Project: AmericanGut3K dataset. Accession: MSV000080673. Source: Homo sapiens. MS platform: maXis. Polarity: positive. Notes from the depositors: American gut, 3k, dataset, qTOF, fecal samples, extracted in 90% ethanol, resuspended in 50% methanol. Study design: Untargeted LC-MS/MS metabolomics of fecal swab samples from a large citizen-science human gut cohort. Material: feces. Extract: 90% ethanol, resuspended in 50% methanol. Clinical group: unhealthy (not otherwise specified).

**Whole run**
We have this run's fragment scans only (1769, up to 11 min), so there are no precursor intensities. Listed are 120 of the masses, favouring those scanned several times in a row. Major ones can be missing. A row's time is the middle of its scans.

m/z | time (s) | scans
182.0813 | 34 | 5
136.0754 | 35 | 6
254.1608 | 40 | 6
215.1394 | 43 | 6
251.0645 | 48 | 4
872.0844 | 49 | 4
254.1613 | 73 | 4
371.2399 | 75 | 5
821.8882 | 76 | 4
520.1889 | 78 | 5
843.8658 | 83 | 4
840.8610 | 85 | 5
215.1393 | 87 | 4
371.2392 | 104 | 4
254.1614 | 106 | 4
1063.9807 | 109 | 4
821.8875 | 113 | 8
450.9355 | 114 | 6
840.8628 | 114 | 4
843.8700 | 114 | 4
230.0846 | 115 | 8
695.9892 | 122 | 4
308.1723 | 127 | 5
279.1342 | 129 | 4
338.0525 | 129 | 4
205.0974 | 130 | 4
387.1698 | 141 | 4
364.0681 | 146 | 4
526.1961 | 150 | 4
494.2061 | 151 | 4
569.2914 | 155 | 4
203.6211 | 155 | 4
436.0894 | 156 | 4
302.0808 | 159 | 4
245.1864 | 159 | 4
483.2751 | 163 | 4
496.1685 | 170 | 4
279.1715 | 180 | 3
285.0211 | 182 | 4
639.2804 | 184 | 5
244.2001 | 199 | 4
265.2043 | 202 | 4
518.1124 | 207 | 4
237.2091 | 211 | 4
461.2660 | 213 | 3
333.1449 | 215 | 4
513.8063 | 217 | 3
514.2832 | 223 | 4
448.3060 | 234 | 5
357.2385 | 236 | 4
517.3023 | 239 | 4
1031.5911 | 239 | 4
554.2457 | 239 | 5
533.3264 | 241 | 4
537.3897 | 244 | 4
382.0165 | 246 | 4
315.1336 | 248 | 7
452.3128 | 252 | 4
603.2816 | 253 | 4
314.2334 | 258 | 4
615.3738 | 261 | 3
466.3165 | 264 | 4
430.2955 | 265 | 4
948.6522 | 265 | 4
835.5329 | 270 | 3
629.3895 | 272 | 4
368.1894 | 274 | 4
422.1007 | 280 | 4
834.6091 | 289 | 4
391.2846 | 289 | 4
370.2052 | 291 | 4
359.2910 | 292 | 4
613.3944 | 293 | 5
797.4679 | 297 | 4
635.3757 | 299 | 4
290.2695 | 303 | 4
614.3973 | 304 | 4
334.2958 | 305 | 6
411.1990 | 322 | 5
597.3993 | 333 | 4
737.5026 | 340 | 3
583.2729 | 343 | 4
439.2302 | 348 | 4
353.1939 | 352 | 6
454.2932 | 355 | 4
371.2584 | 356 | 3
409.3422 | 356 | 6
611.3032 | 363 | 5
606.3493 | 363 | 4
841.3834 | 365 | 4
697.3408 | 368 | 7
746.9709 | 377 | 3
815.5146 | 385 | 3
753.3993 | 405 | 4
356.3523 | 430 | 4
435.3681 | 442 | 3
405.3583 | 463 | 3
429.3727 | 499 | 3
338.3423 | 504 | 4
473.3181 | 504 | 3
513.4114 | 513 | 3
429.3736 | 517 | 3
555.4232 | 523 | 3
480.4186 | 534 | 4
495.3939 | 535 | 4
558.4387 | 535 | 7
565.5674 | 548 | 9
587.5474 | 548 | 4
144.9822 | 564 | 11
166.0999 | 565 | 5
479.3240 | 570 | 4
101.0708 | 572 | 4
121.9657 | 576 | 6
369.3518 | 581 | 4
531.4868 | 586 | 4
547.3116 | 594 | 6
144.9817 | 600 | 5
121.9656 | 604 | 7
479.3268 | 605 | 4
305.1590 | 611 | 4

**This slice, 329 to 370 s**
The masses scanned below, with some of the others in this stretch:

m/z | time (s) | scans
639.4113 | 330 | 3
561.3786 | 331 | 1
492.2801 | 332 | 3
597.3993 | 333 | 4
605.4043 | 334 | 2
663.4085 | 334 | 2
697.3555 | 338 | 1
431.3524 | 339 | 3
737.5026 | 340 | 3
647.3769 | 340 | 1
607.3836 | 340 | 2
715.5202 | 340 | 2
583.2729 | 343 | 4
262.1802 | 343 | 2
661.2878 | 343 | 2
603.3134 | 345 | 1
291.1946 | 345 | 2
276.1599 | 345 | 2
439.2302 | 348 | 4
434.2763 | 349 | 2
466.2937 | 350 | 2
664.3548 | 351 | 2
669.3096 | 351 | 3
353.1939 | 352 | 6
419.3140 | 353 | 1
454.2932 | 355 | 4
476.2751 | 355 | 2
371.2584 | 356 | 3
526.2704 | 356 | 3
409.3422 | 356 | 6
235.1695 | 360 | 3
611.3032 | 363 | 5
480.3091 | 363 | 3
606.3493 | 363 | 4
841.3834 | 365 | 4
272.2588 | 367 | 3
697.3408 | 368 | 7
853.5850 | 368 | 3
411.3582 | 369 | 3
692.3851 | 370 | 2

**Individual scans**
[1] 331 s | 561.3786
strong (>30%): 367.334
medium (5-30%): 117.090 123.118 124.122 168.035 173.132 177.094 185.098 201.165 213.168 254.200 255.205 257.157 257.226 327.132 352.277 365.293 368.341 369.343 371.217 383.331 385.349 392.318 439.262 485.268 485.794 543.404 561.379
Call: C33H53O7+; most likely C33H52O7 as [M+H]+. No structure assigned.

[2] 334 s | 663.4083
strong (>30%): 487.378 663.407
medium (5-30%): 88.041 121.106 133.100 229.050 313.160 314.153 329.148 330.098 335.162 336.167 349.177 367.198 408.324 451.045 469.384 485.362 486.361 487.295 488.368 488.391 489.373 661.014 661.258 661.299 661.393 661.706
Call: Ion formula probably C35H60NaO10+. Confidence 0.61.
Annotated peaks: 663.407 precursor; 489.373 C34H49O2+; 487.378 C31H51O4+; 485.362 C31H49O4+

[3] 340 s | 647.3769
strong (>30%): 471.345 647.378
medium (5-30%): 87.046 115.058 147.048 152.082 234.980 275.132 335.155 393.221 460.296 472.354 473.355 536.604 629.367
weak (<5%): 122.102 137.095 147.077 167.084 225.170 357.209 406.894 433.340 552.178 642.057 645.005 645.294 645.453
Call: Ion formula probably C34H56NaO10+. Confidence 0.89.
Annotated peaks: 647.378 precursor; 629.367 C34H54NaO9+ (loss of H2O); 472.354 C30H48O4+•; 471.345 C28H48NaO4+; 147.077 C8H12NaO+; 137.095 C9H13O+

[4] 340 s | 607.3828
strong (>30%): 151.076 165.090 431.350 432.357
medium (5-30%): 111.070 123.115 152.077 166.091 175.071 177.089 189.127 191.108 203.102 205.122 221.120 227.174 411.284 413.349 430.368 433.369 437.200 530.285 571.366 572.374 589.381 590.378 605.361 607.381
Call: Precursor loses C6H8O6 to 431.350. Small ions: 151.076 C9H11O2+.

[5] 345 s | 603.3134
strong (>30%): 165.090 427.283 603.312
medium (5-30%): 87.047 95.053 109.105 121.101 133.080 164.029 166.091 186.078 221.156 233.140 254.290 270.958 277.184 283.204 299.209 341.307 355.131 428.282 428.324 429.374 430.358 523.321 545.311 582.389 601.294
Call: Precursor loses C6H8O6 to 427.283. Small ions: 121.101 C9H13+.

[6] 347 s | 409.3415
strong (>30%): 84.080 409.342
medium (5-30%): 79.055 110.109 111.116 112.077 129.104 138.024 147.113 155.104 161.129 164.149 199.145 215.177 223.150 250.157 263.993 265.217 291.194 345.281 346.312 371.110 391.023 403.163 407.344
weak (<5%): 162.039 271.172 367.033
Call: Composition C24H45N2O3+; not identified further. A better scan would help confirm this.

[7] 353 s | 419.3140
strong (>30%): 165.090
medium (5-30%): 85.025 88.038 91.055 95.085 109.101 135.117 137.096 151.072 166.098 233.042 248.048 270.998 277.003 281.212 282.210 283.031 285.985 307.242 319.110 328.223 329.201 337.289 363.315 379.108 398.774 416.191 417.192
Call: Small ions: 137.096 C9H13O+, 135.117 C10H15+, 109.101 C8H13+, 91.055 C7H7+.

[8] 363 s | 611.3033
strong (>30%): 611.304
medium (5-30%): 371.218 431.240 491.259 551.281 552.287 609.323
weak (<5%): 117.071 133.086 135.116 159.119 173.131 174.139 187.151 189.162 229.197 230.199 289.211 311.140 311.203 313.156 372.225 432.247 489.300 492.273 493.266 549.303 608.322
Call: Ion formula probably C29H48NaO12+. A better scan would help confirm this.

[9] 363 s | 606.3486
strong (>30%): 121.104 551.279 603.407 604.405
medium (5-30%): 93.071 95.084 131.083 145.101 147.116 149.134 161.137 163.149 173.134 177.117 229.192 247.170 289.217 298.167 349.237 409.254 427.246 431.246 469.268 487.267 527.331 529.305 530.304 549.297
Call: Ion formula probably C29H52NO12+.

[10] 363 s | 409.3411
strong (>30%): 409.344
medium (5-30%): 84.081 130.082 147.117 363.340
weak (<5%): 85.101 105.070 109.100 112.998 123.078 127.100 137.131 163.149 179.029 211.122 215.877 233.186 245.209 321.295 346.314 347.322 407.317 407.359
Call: Tentatively the lipid FA 18:2 amide of lysine (C24H44N2O3, [M+H]+). Confidence 0.61.
Annotated peaks: 409.344 precursor; 233.186 C11H25N2O3+; 163.149 C12H19+; 147.117 C11H15+; 112.998 C3HN2O3+; 109.100 C8H13+; 105.070 C8H9+; 85.101 C6H13+; 84.081 C5H10N+

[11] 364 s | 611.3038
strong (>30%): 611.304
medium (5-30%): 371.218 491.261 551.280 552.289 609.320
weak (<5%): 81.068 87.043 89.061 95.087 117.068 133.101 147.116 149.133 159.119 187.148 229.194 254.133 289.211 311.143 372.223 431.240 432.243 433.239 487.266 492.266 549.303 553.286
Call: Ion formula probably C29H48NaO12+. A better scan would help confirm this. Confidence 0.79.
Annotated peaks: 611.304 precursor; 552.289 C27H45NaO10+•; 551.280 C27H44NaO10+ (loss of C2H4O2); 549.303 C28H46NaO9+ (loss of CH2O3); 491.261 C25H40NaO8+; 487.266 C26H40NaO7+; 433.239 C19H38NaO9+; 431.240 C23H36NaO6+; 371.218 C21H32NaO4+; 311.143 C23H19O+; 187.148 C14H19+; 149.133 C11H17+; 147.116 C11H15+; 133.101 C10H13+; 89.061 C4H9O2+; 87.043 C4H7O2+

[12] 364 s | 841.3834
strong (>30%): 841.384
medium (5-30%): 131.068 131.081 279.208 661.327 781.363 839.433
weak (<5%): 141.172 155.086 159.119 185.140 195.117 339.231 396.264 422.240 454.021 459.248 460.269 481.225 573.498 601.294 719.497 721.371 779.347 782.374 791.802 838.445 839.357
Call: Ion formula probably C41H54N8NaO10+. A better scan would help confirm this. Confidence 0.67.
Annotated peaks: 841.384 precursor; 781.363 C39H50N8NaO8+ (loss of C2H4O2); 779.347 C39H48N8NaO8+ (loss of C2H6O2); 396.264 C24H34N3O2+; 339.231 C23H31O2+; 195.117 C15H15+; 185.140 C8H17N4O+; 155.086 C12H11+; 131.081 C5H11N2O2+

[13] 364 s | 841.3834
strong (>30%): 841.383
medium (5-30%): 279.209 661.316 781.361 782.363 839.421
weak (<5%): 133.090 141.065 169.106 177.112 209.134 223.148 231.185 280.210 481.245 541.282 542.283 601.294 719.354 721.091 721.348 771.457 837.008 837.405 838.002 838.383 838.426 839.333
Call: Ion formula probably C41H54N8NaO10+. A better scan would help confirm this. Confidence 0.71.
Annotated peaks: 841.383 precursor; 782.363 C40H51N6NaO9+•; 781.361 C39H50N8NaO8+ (loss of C2H4O2); 721.348 C39H45N8O6+; 661.316 C29H46N6NaO10+; 231.185 C15H23N2+; 223.148 C17H19+; 169.106 C5H14N4NaO+

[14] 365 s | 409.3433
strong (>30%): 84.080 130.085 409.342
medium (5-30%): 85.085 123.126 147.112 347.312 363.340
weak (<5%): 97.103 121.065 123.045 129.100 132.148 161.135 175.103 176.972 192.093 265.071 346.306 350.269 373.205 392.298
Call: Tentatively the lipid FA 18:2 amide of lysine (C24H44N2O3, [M+H]+). A better scan would help confirm this. Confidence 0.57.
Annotated peaks: 409.342 precursor; 350.269 C21H36NO3+ (loss of C3H9N); 147.112 C6H15N2O2+; 121.065 C8H9O+; 84.080 C5H10N+

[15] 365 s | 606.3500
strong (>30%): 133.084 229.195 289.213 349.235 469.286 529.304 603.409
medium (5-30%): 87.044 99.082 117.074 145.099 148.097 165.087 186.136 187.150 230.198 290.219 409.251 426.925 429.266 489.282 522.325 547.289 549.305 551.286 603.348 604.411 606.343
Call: Ion formula probably C29H52NO12+. A better scan would help confirm this.

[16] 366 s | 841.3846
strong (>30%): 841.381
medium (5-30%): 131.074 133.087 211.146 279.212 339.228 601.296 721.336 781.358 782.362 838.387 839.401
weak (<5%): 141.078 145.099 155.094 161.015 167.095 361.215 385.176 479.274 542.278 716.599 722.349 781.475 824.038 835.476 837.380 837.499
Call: Ion formula probably C41H54N8NaO10+. A better scan would help confirm this. Confidence 0.76.
Annotated peaks: 841.381 precursor; 721.336 C40H45N6O7+; 167.095 C9H13NO2+•; 155.094 C6H11N4O+

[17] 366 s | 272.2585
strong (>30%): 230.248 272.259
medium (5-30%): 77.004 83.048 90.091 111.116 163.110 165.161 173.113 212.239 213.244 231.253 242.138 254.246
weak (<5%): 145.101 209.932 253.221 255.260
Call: Composition C16H34NO2+; not identified further. A better scan would help confirm this.

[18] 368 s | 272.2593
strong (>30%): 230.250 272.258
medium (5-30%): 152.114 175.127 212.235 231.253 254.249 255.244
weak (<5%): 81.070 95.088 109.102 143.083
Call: Composition C16H34NO2+; not identified further. A better scan would help confirm this.

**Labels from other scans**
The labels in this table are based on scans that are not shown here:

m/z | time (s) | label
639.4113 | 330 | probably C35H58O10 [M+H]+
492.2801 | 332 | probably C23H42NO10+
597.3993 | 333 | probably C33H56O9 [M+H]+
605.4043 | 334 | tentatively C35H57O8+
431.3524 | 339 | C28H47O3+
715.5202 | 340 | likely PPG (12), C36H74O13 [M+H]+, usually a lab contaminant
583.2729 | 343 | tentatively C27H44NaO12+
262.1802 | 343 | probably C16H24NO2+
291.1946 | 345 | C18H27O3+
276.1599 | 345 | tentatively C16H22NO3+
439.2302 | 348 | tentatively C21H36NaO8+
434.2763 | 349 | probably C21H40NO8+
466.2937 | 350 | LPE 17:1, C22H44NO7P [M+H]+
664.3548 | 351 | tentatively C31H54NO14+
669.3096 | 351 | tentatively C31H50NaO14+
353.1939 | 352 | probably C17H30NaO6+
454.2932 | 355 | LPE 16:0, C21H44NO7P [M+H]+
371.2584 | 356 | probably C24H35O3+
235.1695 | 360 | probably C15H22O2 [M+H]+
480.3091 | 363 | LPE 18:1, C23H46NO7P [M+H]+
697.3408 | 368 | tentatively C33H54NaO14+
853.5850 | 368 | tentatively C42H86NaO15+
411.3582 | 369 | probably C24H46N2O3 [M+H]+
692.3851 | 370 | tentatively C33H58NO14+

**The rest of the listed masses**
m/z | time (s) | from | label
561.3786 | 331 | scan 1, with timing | probably [M+H-2H2O]+ of the molecule that gives 597.3993 (C33H56O9)
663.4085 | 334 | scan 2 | tentatively C35H60NaO10+
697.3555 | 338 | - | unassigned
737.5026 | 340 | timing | probably [M+Na]+ of the molecule that gives 715.5202 (likely PPG (12)), usually a lab contaminant
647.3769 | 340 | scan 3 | tentatively C34H56NaO10+
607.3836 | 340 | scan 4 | unassigned
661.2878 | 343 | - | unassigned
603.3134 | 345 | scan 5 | unassigned
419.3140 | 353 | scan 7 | unassigned
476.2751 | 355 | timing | probably [M+Na]+ of the molecule that gives 454.2932 (LPE 16:0)
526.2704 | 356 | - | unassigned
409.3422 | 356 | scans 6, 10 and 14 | tentatively FA 18:2 amide of lysine, C24H44N2O3 [M+H]+
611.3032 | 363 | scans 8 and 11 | tentatively C29H48NaO12+
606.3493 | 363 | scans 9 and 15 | tentatively C29H52NO12+
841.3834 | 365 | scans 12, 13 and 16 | tentatively C41H54N8NaO10+
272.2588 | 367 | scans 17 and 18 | probably C16H34NO2+

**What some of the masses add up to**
- At 333 s, 2 masses probably come from one molecule, C33H56O9: 597.3993 [M+H]+ and 561.3786 [M+H-2H2O]+.
- At 340 s, 2 masses probably come from one molecule, likely PPG (12) (C36H74O13), usually a lab contaminant: 715.5202 [M+H]+ and 737.5026 [M+Na]+.
- At 355 s, 2 masses probably come from one molecule, LPE 16:0 (C21H44NO7P): 454.2932 [M+H]+ and 476.2751 [M+Na]+.